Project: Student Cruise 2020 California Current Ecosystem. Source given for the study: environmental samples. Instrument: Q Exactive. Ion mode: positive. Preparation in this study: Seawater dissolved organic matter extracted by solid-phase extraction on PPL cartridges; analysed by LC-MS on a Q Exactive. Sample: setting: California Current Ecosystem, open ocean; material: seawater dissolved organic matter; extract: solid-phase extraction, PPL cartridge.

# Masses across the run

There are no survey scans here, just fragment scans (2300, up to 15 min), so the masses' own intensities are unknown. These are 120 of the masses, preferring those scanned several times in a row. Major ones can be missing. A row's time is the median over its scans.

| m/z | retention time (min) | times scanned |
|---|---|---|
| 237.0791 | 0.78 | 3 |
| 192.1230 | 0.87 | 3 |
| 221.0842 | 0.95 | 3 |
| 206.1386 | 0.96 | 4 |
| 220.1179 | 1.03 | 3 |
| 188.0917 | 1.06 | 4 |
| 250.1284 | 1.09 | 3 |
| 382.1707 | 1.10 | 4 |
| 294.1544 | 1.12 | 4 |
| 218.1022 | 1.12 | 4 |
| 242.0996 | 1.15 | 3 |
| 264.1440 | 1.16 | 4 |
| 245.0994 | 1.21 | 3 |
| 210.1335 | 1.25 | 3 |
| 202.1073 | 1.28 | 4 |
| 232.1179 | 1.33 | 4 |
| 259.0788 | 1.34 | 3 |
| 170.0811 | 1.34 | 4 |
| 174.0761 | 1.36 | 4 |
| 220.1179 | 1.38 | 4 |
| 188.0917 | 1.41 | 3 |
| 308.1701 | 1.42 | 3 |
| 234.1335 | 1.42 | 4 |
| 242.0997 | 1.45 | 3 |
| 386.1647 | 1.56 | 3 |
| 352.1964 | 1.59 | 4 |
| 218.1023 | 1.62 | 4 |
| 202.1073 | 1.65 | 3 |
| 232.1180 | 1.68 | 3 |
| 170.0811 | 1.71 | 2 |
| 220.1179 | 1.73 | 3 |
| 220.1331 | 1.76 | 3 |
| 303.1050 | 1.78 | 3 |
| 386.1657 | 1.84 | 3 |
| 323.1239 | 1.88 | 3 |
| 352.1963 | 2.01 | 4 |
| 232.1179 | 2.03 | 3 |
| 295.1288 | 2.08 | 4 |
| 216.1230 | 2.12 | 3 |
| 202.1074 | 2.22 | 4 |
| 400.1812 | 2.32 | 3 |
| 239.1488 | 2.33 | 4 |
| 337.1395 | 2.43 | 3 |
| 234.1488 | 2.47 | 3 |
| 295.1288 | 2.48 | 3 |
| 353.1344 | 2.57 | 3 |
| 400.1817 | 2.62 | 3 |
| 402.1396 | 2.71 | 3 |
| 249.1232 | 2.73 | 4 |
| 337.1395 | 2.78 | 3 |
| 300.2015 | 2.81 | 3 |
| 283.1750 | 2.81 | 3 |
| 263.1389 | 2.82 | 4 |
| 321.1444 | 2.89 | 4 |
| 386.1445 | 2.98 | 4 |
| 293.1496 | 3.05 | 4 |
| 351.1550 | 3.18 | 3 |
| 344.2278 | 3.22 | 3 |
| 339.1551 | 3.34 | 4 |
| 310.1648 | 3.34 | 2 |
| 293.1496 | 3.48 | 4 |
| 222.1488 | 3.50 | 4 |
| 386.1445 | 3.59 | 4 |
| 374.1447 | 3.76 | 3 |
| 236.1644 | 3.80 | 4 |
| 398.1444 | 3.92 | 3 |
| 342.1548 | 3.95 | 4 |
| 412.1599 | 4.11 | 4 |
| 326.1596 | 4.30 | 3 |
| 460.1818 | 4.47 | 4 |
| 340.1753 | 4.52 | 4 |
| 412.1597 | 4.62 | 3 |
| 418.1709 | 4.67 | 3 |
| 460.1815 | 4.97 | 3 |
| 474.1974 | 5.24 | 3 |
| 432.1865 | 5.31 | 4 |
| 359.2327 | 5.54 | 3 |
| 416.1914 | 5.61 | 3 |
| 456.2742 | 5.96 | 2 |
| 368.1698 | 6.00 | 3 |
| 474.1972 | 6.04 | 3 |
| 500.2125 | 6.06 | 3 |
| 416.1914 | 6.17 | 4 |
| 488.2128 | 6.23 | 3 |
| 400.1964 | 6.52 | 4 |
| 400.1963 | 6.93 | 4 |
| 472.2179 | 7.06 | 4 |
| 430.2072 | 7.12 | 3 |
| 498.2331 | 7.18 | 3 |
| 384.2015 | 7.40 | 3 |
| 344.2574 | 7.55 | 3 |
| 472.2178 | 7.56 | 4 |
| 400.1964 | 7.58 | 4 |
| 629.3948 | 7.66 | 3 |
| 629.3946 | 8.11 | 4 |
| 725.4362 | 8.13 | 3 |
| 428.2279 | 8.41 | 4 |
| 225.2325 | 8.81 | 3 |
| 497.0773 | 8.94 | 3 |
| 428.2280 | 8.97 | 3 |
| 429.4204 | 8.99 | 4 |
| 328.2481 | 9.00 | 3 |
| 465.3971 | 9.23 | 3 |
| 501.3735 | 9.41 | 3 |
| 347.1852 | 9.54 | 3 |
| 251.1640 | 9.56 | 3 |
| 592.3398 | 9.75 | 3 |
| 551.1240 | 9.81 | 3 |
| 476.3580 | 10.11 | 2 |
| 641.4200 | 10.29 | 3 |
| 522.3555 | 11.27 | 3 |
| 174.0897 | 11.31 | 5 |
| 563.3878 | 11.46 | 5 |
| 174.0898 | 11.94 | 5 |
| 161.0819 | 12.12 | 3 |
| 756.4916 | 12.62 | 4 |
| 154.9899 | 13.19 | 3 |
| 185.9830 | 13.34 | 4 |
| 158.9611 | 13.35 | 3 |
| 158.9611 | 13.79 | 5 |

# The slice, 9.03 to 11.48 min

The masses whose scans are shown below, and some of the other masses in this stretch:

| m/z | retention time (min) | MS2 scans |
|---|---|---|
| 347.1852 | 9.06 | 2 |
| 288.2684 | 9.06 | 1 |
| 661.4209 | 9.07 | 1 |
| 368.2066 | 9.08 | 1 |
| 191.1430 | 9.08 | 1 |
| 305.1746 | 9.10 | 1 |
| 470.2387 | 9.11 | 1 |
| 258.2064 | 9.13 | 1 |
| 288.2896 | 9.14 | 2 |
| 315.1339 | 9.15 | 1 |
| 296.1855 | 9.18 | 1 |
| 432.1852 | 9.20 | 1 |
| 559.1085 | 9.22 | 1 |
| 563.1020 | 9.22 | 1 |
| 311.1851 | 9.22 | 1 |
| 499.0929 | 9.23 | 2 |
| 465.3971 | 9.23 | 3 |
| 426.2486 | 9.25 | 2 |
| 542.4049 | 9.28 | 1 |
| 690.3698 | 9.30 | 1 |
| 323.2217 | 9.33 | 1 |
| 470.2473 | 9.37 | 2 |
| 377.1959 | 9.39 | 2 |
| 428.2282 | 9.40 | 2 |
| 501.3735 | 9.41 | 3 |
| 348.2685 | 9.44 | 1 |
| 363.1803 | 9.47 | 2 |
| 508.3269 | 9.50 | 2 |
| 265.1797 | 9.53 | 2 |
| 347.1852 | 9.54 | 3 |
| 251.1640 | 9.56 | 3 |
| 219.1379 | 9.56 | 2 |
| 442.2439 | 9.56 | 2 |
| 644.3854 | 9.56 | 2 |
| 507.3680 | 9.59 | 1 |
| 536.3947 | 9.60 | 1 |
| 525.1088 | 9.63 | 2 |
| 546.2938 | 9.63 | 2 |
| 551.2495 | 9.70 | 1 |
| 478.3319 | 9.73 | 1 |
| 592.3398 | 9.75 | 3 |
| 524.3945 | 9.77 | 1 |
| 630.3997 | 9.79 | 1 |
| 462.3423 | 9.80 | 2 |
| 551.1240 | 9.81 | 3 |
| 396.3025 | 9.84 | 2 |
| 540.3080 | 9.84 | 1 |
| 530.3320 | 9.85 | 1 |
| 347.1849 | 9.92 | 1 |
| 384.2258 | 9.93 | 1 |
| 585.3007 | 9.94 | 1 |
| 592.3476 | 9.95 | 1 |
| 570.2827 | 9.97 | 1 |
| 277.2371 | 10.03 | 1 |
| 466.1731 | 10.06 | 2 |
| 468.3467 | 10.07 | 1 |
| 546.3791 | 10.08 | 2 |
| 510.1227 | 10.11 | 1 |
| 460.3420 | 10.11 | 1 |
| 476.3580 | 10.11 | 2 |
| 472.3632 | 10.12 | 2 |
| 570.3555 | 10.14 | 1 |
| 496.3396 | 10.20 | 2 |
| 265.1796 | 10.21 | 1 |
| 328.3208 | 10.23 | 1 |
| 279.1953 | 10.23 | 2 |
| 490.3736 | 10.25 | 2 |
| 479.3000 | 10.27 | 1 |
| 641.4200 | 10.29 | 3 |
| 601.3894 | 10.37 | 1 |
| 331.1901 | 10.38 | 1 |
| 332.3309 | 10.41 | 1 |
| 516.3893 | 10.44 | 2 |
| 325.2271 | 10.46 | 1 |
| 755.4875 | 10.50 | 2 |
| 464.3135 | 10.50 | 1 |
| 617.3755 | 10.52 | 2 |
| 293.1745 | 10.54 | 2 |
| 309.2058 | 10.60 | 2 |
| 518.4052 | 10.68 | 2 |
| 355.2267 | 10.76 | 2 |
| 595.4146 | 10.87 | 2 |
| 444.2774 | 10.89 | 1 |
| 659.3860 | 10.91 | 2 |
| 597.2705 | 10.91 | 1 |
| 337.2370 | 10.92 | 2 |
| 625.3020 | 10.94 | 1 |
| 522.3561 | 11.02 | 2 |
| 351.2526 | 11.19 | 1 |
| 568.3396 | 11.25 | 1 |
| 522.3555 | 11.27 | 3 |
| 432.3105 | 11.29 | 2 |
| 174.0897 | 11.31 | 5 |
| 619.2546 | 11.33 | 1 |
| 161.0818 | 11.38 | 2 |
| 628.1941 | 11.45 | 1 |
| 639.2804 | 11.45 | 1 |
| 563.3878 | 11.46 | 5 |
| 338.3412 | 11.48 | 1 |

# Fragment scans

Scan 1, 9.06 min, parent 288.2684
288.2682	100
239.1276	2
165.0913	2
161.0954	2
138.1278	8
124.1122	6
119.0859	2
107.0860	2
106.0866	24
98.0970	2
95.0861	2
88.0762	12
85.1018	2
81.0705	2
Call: Small ions: 138.1278 C9H16N+, 124.1122 C8H14N+, 119.0859 C9H11+, 107.0860 C8H11+, 98.0970 C6H12N+, 95.0861 C7H11+, 88.0762 C4H10NO+, 85.1018 C6H13+, 81.0705 C6H9+.

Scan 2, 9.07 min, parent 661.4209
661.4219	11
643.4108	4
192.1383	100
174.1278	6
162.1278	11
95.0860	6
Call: Tentative formulas, best first: C40H57N2O6+, score 0.68. If right, neutral C40H56N2O6, [M+H]+. Under C40H57N2O6+: fragment formulas: 192.1383 C12H18NO+, 174.1278 C12H16N+, 162.1278 C11H16N+, 95.0860 C7H11+.

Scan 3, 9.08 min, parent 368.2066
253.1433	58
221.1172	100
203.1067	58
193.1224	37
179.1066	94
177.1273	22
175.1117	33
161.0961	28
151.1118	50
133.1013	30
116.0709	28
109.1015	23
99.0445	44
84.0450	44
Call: The ion is C19H30NO6+.
Annotated peaks:
  253.1433 C14H21O4+
  221.1172 C13H17O3+
  203.1067 C13H15O2+
  193.1224 C12H17O2+
  179.1066 C11H15O2+
  177.1273 C12H17O+
  175.1117 C12H15O+
  161.0961 C11H13O+
  151.1118 C10H15O+
  133.1013 C10H13+
  109.1015 C8H13+
  99.0445 C5H7O2+

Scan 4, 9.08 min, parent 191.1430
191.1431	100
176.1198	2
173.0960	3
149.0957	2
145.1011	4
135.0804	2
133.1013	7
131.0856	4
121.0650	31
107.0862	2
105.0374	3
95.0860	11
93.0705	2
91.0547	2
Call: The ion is C13H19O+.
Annotated peaks:
  191.1431 C13H19O+ (precursor)
  149.0957 C10H13O+ (C3H6 lost)
  145.1011 C11H13+ (C2H6O lost)
  135.0804 C9H11O+ (C4H8 lost)
  133.1013 C10H13+ (C3H6O lost)
  131.0856 C10H11+ (C3H8O lost)
  121.0650 C8H9O+ (C5H10 lost)
  107.0862 C8H11+ (C5H8O lost)
  95.0860 C7H11+ (C6H8O lost)
  93.0705 C7H9+ (C6H10O lost)
  91.0547 C7H7+

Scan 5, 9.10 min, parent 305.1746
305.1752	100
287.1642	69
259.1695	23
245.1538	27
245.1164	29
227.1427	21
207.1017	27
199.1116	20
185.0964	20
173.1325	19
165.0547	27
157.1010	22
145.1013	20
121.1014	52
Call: The ion is C18H25O4+.
Annotated peaks:
  305.1752 C18H25O4+ (precursor)
  287.1642 C18H23O3+ (H2O lost)
  259.1695 C17H23O2+ (CH2O2 lost)
  245.1538 C16H21O2+ (C2H4O2 lost)
  227.1427 C16H19O+ (C2H6O3 lost)
  207.1017 C12H15O3+ (C6H10O lost)
  199.1116 C14H15O+
  185.0964 C13H13O+
  173.1325 C13H17+
  165.0547 C9H9O3+
  157.1010 C12H13+
  145.1013 C11H13+
  121.1014 C9H13+

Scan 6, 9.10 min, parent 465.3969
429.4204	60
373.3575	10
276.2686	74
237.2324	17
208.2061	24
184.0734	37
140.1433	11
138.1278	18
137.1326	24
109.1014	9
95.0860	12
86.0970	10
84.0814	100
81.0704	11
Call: Precursor loses HCl to 429.4204. Small ions: 140.1433 C9H18N+, 138.1278 C9H16N+, 137.1326 C10H17+, 109.1014 C8H13+, 95.0860 C7H11+, 86.0970 C5H12N+, 84.0814 C5H10N+, 81.0704 C6H9+. Possible markers: 84.0814 (lysine or pipecolate immonium).

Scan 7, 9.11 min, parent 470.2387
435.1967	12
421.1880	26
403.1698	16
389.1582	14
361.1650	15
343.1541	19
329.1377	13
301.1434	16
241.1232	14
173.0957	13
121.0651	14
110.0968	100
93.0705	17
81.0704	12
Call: The ion is C23H36NO9+.
Annotated peaks:
  421.1880 C22H29O8+
  361.1650 C20H25O6+
  343.1541 C20H23O5+
  241.1232 C16H17O2+
  173.0957 C12H13O+
  121.0651 C8H9O+
  93.0705 C7H9+
  81.0704 C6H9+

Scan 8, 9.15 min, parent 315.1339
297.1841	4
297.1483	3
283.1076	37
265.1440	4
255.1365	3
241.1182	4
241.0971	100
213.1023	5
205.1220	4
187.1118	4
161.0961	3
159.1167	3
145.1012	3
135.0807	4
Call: Ion C17H19N2O4+, likely [M+H]+ of C17H18N2O4; structure open.
Annotated peaks:
  283.1076 C16H15N2O3+ (CH4O lost)
  241.0971 C14H13N2O2+ (C3H6O2 lost)
  213.1023 C13H13N2O+
  187.1118 C13H15O+
  135.0807 C9H11O+

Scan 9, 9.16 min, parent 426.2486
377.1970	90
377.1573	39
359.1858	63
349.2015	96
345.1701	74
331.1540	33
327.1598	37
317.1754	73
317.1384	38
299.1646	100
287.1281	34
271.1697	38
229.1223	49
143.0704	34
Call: Ion C22H36NO7+, likely [M+NH4]+ of C22H32O7; structure open.
Annotated peaks:
  377.1970 C21H29O6+
  359.1858 C21H27O5+
  349.2015 C20H29O5+ (C2H7NO2 lost)
  345.1701 C20H25O5+
  331.1540 C19H23O5+
  327.1598 C20H23O4+
  317.1754 C19H25O4+
  299.1646 C19H23O3+
  229.1223 C15H17O2+
  143.0704 C7H11O3+

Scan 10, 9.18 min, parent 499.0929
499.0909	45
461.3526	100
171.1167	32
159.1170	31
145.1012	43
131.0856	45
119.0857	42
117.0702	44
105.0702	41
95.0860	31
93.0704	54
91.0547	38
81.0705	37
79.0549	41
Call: Small ions: 171.1167 C13H15+, 159.1170 C12H15+, 145.1012 C11H13+, 131.0856 C10H11+, 119.0857 C9H11+, 117.0702 C9H9+, 105.0702 C8H9+, 95.0860 C7H11+, 93.0704 C7H9+, 91.0547 C7H7+, 81.0705 C6H9+, 79.0549 C6H7+. Possible markers: 91.0547 (benzyl or tropylium).

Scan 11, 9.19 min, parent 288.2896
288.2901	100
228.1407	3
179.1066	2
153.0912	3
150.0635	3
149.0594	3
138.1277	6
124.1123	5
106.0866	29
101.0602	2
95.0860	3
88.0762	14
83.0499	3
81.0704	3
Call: The ion is C17H38NO2+.
Annotated peaks:
  288.2901 C17H38NO2+ (precursor)
  101.0602 C5H9O2+
  95.0860 C7H11+
  83.0499 C5H7O+
  81.0704 C6H9+

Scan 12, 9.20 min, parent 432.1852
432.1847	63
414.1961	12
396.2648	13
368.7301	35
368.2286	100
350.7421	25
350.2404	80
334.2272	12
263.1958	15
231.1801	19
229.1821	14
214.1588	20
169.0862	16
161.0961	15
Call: Small ions: 161.0961 C11H13O+.

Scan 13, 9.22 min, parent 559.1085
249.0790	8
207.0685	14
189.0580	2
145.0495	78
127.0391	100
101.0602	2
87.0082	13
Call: Small ions: 127.0391 C6H7O3+, 87.0082 C3H3O3+.

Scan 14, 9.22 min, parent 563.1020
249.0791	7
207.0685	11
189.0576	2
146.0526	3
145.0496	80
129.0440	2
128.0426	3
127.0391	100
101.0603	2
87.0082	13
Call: Small ions: 127.0391 C6H7O3+, 87.0082 C3H3O3+.

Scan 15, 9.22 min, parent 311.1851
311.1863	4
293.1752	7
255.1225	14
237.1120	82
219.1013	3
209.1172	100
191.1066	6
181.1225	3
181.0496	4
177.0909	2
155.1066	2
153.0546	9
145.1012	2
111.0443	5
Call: Ion C17H27O5+, likely [M+H]+ of C17H26O5; structure open.
Annotated peaks:
  311.1863 C17H27O5+ (precursor)
  293.1752 C17H25O4+ (H2O lost)
  255.1225 C13H19O5+ (C4H8 lost)
  237.1120 C13H17O4+ (C4H10O lost)
  209.1172 C12H17O3+
  191.1066 C12H15O2+
  181.0496 C9H9O4+
  153.0546 C8H9O3+
  111.0443 C6H7O2+

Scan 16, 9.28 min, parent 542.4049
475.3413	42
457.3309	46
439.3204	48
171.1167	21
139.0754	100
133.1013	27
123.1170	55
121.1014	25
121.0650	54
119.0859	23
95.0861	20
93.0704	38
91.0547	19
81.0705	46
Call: Ion C30H56NO7+, likely [M+NH4]+ of C30H52O7; structure open.
Annotated peaks:
  457.3309 C29H45O4+
  439.3204 C29H43O3+
  171.1167 C13H15+
  139.0754 C8H11O2+
  133.1013 C10H13+
  123.1170 C9H15+
  121.1014 C9H13+
  121.0650 C8H9O+
  119.0859 C9H11+
  95.0861 C7H11+
  93.0704 C7H9+
  91.0547 C7H7+
  81.0705 C6H9+

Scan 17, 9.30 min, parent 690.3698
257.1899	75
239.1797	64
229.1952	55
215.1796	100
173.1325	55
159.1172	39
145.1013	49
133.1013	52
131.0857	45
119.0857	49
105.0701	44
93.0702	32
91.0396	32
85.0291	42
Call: The ion is C33H56NO14+.
Annotated peaks:
  257.1899 C18H25O+
  239.1797 C18H23+
  229.1952 C17H25+
  215.1796 C16H23+
  173.1325 C13H17+
  159.1172 C12H15+
  145.1013 C11H13+
  133.1013 C10H13+
  131.0857 C10H11+
  119.0857 C9H11+
  105.0701 C8H9+
  93.0702 C7H9+
  91.0396 C3H7O3+
  85.0291 C4H5O2+

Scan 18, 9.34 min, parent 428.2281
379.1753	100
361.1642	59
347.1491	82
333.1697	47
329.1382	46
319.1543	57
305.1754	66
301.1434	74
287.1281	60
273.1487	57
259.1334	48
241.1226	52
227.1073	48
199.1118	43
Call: Ion C21H34NO8+, likely [M+NH4]+ of C21H30O8; structure open.
Annotated peaks:
  379.1753 C20H27O7+
  347.1491 C19H23O6+
  333.1697 C19H25O5+
  329.1382 C19H21O5+
  319.1543 C18H23O5+
  305.1754 C18H25O4+
  301.1434 C18H21O4+
  227.1073 C15H15O2+
  199.1118 C14H15O+

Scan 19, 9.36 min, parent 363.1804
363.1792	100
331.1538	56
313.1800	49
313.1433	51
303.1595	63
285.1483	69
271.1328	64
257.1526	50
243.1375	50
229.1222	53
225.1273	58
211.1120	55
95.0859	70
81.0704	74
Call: The ion is C20H27O6+.
Annotated peaks:
  363.1792 C20H27O6+ (precursor)
  331.1538 C19H23O5+ (CH4O lost)
  313.1433 C19H21O4+
  303.1595 C18H23O4+ (C2H4O2 lost)
  285.1483 C18H21O3+ (C2H6O3 lost)
  271.1328 C17H19O3+ (C3H8O3 lost)
  229.1222 C15H17O2+
  225.1273 C16H17O+
  211.1120 C15H15O+
  95.0859 C7H11+
  81.0704 C6H9+

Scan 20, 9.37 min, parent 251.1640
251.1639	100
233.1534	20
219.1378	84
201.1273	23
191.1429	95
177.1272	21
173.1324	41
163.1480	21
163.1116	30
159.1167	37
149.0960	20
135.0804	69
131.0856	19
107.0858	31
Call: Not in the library, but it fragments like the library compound (CC(C(=O)O)=C1CCC2(C)CCC(=O)C(C)C2C1=O) offset by -13.9793 = +H2 -O. So [M+H]+ of C15H22O3. Suggests a carbonyl reduced to CH2. The link is tentative.
Annotated peaks:
  251.1639 C15H23O3+ (precursor)
  233.1534 C15H21O2+ (H2O lost)
  219.1378 C14H19O2+ (CH4O lost)
  201.1273 C14H17O+
  191.1429 C13H19O+ (C2H4O2 lost)
  177.1272 C12H17O+ (C3H6O2 lost)
  173.1324 C13H17+ (C2H6O3 lost)
  163.1480 C12H19+ (C3H4O3 lost)
  163.1116 C11H15O+ (C4H8O2 lost)
  159.1167 C12H15+ (C3H8O3 lost)
  149.0960 C10H13O+
  135.0804 C9H11O+
  131.0856 C10H11+
  107.0858 C8H11+

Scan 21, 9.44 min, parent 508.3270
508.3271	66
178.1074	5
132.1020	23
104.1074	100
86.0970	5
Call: The ion is C28H46NO7+.
Annotated peaks:
  508.3271 C28H46NO7+ (precursor)
  178.1074 C7H16NO4+
  132.1020 C6H14NO2+
  104.1074 C5H14NO+
  86.0970 C5H12N+

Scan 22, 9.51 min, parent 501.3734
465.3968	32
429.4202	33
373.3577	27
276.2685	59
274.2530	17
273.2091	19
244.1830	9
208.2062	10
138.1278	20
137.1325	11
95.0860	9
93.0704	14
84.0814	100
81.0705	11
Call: Small ions: 138.1278 C9H16N+, 137.1325 C10H17+, 95.0860 C7H11+, 93.0704 C7H9+, 84.0814 C5H10N+, 81.0705 C6H9+. Possible markers: 84.0814 (lysine or pipecolate immonium).

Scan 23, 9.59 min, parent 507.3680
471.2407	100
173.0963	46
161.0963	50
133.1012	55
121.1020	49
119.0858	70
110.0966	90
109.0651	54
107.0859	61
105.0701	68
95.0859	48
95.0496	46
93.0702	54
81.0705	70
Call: Ion C30H51O6+, likely [M+H]+ of C30H50O6; structure open.
Annotated peaks:
  173.0963 C12H13O+
  161.0963 C11H13O+
  133.1012 C10H13+
  121.1020 C9H13+
  119.0858 C9H11+
  109.0651 C7H9O+
  107.0859 C8H11+
  105.0701 C8H9+
  95.0859 C7H11+
  95.0496 C6H7O+
  93.0702 C7H9+
  81.0705 C6H9+

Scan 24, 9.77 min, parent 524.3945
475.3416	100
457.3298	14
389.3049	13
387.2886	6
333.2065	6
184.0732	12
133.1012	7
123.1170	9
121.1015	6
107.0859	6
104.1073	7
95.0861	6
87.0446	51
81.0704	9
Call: Ion C30H54NO6+, likely [M+NH4]+ of C30H50O6; structure open.
Annotated peaks:
  475.3416 C29H47O5+
  389.3049 C25H41O3+
  133.1012 C10H13+
  123.1170 C9H15+
  121.1015 C9H13+
  107.0859 C8H11+
  95.0861 C7H11+
  87.0446 C4H7O2+
  81.0704 C6H9+

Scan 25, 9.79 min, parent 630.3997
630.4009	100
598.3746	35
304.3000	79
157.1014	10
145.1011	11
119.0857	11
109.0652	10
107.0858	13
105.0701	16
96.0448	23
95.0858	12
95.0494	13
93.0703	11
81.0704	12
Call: The ion is C36H56NO8+.
Annotated peaks:
  630.4009 C36H56NO8+ (precursor)
  598.3746 C35H52NO7+ (CH4O lost)
  304.3000 C21H38N+
  157.1014 C12H13+
  145.1011 C11H13+
  119.0857 C9H11+
  109.0652 C7H9O+
  107.0858 C8H11+
  105.0701 C8H9+
  96.0448 C5H6NO+
  95.0858 C7H11+
  95.0494 C6H7O+
  93.0703 C7H9+
  81.0704 C6H9+

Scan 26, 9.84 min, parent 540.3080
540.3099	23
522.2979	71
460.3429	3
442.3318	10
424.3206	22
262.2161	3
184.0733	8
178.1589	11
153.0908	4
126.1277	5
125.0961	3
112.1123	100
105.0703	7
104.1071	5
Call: C28H47NO7P+ fits the precursor's mass; [M+H]+ of C28H46NO7P. Structure not assigned.
Annotated peaks:
  540.3099 C28H47NO7P+ (precursor)
  522.2979 C28H45NO6P+ (H2O lost)
  442.3318 C28H44NO3+ (H3PO4 lost)
  184.0733 C5H15NO4P+
  178.1589 C12H20N+
  126.1277 C8H16N+
  112.1123 C7H14N+
  105.0703 C8H9+
  104.1071 C5H14NO+

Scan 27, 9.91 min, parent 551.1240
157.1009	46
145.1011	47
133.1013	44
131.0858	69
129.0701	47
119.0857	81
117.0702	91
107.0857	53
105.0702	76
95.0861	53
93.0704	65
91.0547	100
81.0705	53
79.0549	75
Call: Precursor ion composition C21H27O17+; no structure assigned.
Annotated peaks:
  157.1009 C12H13+
  145.1011 C11H13+
  133.1013 C10H13+
  131.0858 C10H11+
  129.0701 C10H9+
  119.0857 C9H11+
  117.0702 C9H9+
  107.0857 C8H11+
  105.0702 C8H9+
  95.0861 C7H11+
  93.0704 C7H9+
  91.0547 C7H7+
  81.0705 C6H9+
  79.0549 C6H7+

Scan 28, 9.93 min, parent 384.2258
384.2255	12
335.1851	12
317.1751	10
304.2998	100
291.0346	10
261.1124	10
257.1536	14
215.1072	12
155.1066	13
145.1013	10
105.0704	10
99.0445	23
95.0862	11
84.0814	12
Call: Small ions: 155.1066 C9H15O2+, 145.1013 C11H13+, 105.0704 C8H9+, 99.0445 C5H7O2+, 95.0862 C7H11+, 84.0814 C5H10N+.

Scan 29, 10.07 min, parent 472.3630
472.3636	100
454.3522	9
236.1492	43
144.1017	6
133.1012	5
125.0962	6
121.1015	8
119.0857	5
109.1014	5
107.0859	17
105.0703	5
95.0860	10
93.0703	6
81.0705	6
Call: [M+H]+ of LDGTS 16:1, C26H49NO6 (rule-based lipid annotation).
Annotated peaks:
  472.3636 C26H50NO6+ (precursor)
  236.1492 C10H22NO5+
  144.1017 C7H14NO2+
  133.1012 C10H13+
  125.0962 C8H13O+
  121.1015 C9H13+
  119.0857 C9H11+
  109.1014 C8H13+
  107.0859 C8H11+
  105.0703 C8H9+
  95.0860 C7H11+
  93.0703 C7H9+
  81.0705 C6H9+

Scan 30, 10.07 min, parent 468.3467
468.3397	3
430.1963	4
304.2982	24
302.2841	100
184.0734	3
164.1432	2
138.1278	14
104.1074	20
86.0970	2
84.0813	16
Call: Formula only (level 4): C30H45NO3, [M+H]+.
Annotated peaks:
  302.2841 C21H36N+
  138.1278 C9H16N+
  104.1074 C5H14NO+
  84.0813 C5H10N+

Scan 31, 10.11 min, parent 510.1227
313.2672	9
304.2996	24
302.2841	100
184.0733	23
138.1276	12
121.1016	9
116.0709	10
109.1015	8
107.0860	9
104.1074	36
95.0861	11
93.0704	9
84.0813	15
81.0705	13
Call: Small ions: 138.1276 C9H16N+, 121.1016 C9H13+, 116.0709 C5H10NO2+, 109.1015 C8H13+, 107.0860 C8H11+, 104.1074 C5H14NO+, 95.0861 C7H11+, 93.0704 C7H9+, 84.0813 C5H10N+, 81.0705 C6H9+. Possible markers: 104.1074 (choline).

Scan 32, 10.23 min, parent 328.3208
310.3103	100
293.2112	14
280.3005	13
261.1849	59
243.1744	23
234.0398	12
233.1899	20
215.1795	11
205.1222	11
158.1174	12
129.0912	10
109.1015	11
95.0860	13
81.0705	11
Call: Ion C20H42NO2+, likely [M+H]+ of C20H41NO2; structure open.
Annotated peaks:
  310.3103 C20H40NO+ (H2O lost)
  280.3005 C19H38N+ (CH4O2 lost)
  158.1174 C8H16NO2+
  129.0912 C7H13O2+
  109.1015 C8H13+
  95.0860 C7H11+
  81.0705 C6H9+

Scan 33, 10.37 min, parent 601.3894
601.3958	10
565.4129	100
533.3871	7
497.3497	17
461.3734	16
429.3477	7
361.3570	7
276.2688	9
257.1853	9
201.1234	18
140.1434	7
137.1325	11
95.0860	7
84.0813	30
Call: Small ions: 140.1434 C9H18N+, 137.1325 C10H17+, 95.0860 C7H11+, 84.0813 C5H10N+. Possible markers: 84.0813 (lysine or pipecolate immonium).

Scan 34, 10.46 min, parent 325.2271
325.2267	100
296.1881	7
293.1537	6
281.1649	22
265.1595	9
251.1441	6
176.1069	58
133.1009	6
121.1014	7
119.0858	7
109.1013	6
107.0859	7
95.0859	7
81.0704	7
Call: Tentative composition C21H29N2O+.
Annotated peaks:
  325.2267 C21H29N2O+ (precursor)
  296.1881 C19H24N2O+•
  281.1649 C18H21N2O+ (C3H8 lost)
  265.1595 C19H21O+ (C2H8N2 lost)
  251.1441 C18H19O+ (C3H10N2 lost)
  176.1069 C11H14NO+
  133.1009 C10H13+
  121.1014 C9H13+
  119.0858 C9H11+
  109.1013 C8H13+
  107.0859 C8H11+
  95.0859 C7H11+
  81.0704 C6H9+

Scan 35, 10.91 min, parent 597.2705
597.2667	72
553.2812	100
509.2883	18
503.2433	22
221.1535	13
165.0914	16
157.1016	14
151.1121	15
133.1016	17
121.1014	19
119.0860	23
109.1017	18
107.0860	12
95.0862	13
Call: Precursor loses CO2 to 553.2812. Small ions: 157.1016 C12H13+, 151.1121 C10H15O+, 133.1016 C10H13+, 121.1014 C9H13+, 119.0860 C9H11+, 109.1017 C8H13+, 107.0860 C8H11+, 95.0862 C7H11+. Tentative formulas, best first: C33H41O10+, score 0.27; C34H37N4O6+, score 0.08.

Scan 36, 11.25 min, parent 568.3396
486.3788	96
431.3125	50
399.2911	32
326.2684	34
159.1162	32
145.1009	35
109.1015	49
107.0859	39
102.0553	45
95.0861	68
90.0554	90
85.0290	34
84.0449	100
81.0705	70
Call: Small ions: 109.1015 C8H13+, 107.0859 C8H11+, 102.0553 C4H8NO2+, 95.0861 C7H11+, 90.0554 C3H8NO2+, 85.0290 C4H5O2+, 84.0449 C4H6NO+, 81.0705 C6H9+. Possible markers: 84.0449 (glutamate or glutamine fragment).

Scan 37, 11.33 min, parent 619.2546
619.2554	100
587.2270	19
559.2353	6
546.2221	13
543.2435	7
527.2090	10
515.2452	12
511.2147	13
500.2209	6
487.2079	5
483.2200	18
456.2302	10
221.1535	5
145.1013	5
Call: Ion C36H35N4O6+, likely [M+H]+ of C36H34N4O6; structure open. Likely class: Tetrapyrroles and derivatives.
Annotated peaks:
  619.2554 C36H35N4O6+ (precursor)
  559.2353 C34H31N4O4+ (C2H4O2 lost)
  527.2090 C33H27N4O3+ (C3H8O3 lost)
  511.2147 C33H27N4O2+
  483.2200 C32H27N4O+
  456.2302 C28H30N3O3+
  221.1535 C14H21O2+
  145.1013 C11H13+

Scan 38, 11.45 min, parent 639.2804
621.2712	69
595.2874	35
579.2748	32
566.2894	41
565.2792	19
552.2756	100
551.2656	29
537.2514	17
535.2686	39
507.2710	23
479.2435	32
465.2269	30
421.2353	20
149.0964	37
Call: Tentative composition C36H39N4O7+. The call may need more than this one scan.
Annotated peaks:
  621.2712 C36H37N4O6+ (H2O lost)
  579.2748 C35H37N3O5+•
  566.2894 C34H38N4O4+•
  552.2756 C35H38NO5+ (CHN3O2 lost)
  551.2656 C33H35N4O4+ (C3H4O3 lost)
  537.2514 C32H33N4O4+
  479.2435 C29H35O6+
  149.0964 C10H13O+

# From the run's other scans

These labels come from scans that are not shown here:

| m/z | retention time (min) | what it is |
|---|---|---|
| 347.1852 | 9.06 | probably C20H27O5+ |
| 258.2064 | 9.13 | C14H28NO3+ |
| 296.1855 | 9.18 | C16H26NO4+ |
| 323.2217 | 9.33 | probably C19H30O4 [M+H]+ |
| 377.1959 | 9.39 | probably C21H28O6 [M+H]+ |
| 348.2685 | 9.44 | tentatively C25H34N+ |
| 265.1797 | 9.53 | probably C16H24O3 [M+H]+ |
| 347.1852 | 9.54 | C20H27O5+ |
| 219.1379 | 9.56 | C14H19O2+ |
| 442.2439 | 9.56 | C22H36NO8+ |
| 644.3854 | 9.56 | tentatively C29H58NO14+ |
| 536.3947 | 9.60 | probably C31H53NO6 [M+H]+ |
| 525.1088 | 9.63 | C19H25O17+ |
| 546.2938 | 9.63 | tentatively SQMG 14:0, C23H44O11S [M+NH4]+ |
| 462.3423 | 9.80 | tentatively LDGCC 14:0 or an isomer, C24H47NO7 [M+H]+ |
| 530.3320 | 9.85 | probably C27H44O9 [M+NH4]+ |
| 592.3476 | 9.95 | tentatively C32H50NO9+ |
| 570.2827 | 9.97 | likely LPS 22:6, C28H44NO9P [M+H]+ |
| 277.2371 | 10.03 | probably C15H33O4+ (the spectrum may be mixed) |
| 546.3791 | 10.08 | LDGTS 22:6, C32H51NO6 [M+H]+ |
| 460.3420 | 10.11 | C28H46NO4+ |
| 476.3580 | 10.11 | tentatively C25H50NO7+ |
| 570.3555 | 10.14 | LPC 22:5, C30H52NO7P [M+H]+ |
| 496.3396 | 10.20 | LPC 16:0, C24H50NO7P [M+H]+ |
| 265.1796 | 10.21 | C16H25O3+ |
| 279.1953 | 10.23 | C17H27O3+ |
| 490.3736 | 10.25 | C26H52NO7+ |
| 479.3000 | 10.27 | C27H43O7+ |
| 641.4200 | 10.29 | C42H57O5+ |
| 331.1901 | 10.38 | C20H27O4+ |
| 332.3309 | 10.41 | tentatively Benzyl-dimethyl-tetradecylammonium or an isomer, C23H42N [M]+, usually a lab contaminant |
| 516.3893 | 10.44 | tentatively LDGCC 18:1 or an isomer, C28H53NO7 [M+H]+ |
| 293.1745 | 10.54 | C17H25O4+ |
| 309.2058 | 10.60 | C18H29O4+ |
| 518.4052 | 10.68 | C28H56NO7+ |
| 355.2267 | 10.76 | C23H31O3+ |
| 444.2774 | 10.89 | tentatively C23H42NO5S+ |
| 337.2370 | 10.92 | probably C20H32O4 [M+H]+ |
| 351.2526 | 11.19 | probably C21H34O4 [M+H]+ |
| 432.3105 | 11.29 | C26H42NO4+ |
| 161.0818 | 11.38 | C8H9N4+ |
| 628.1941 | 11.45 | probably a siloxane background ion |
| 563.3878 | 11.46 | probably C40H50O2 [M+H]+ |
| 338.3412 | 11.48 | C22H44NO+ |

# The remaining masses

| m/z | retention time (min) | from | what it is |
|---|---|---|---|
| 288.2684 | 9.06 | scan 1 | unknown |
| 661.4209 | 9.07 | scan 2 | unknown |
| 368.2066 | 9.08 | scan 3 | C19H30NO6+ |
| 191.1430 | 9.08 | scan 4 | C13H19O+ |
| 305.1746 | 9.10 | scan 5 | C18H25O4+ |
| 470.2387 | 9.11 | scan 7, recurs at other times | C23H36NO9+ (perhaps background, or a peak's tail) |
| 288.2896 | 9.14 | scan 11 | C17H38NO2+ |
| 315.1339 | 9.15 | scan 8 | probably C17H18N2O4 [M+H]+ |
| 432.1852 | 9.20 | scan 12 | unknown |
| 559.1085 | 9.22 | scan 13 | unknown |
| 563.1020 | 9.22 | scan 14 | unknown |
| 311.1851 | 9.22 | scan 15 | probably C17H26O5 [M+H]+ |
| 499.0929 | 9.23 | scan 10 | unknown |
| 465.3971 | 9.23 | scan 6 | unknown |
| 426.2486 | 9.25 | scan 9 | probably C22H32O7 [M+NH4]+ |
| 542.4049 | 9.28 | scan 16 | probably C30H52O7 [M+NH4]+ |
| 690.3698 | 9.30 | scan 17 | C33H56NO14+ |
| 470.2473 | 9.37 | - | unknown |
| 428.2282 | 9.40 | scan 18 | probably C21H30O8 [M+NH4]+ |
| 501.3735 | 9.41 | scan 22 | unknown |
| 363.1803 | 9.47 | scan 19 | C20H27O6+ |
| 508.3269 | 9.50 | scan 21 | C28H46NO7+ |
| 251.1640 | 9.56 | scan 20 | probably C15H22O3 [M+H]+ |
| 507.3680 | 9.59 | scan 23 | probably C30H50O6 [M+H]+ |
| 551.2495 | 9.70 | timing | probably [M+Na]+ of the molecule that gives 546.2938 (tentatively SQMG 14:0) |
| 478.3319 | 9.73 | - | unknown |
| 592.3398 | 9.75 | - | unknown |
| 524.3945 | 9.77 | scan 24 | probably C30H50O6 [M+NH4]+ |
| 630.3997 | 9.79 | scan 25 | C36H56NO8+ |
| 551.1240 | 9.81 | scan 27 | C21H27O17+ |
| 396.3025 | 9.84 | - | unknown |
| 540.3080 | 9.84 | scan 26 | probably C28H46NO7P [M+H]+ |
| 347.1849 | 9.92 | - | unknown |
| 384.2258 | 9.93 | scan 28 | unknown |
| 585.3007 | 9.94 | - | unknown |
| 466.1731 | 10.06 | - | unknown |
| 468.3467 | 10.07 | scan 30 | probably C30H45NO3 [M+H]+ |
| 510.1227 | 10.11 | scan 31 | unknown |
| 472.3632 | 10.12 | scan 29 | LDGTS 16:1, C26H49NO6 [M+H]+ |
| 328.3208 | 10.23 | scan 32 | probably C20H41NO2 [M+H]+ |
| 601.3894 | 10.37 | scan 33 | unknown |
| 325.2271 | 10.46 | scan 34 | tentatively C21H29N2O+ |
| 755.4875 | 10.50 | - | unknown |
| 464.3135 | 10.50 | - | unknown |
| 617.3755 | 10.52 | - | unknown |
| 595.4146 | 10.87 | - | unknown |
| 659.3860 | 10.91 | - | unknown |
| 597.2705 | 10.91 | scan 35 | unknown |
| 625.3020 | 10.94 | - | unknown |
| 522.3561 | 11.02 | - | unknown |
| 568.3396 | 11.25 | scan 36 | unknown |
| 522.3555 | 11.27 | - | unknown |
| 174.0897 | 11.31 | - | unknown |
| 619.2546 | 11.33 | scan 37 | probably C36H34N4O6 [M+H]+ |
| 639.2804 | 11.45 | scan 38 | tentatively C36H39N4O7+ |

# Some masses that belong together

- At 9.63 min, 2 masses probably come from one molecule, tentatively SQMG 14:0 (C23H44O11S): 546.2938 [M+NH4]+ and 551.2495 [M+Na]+.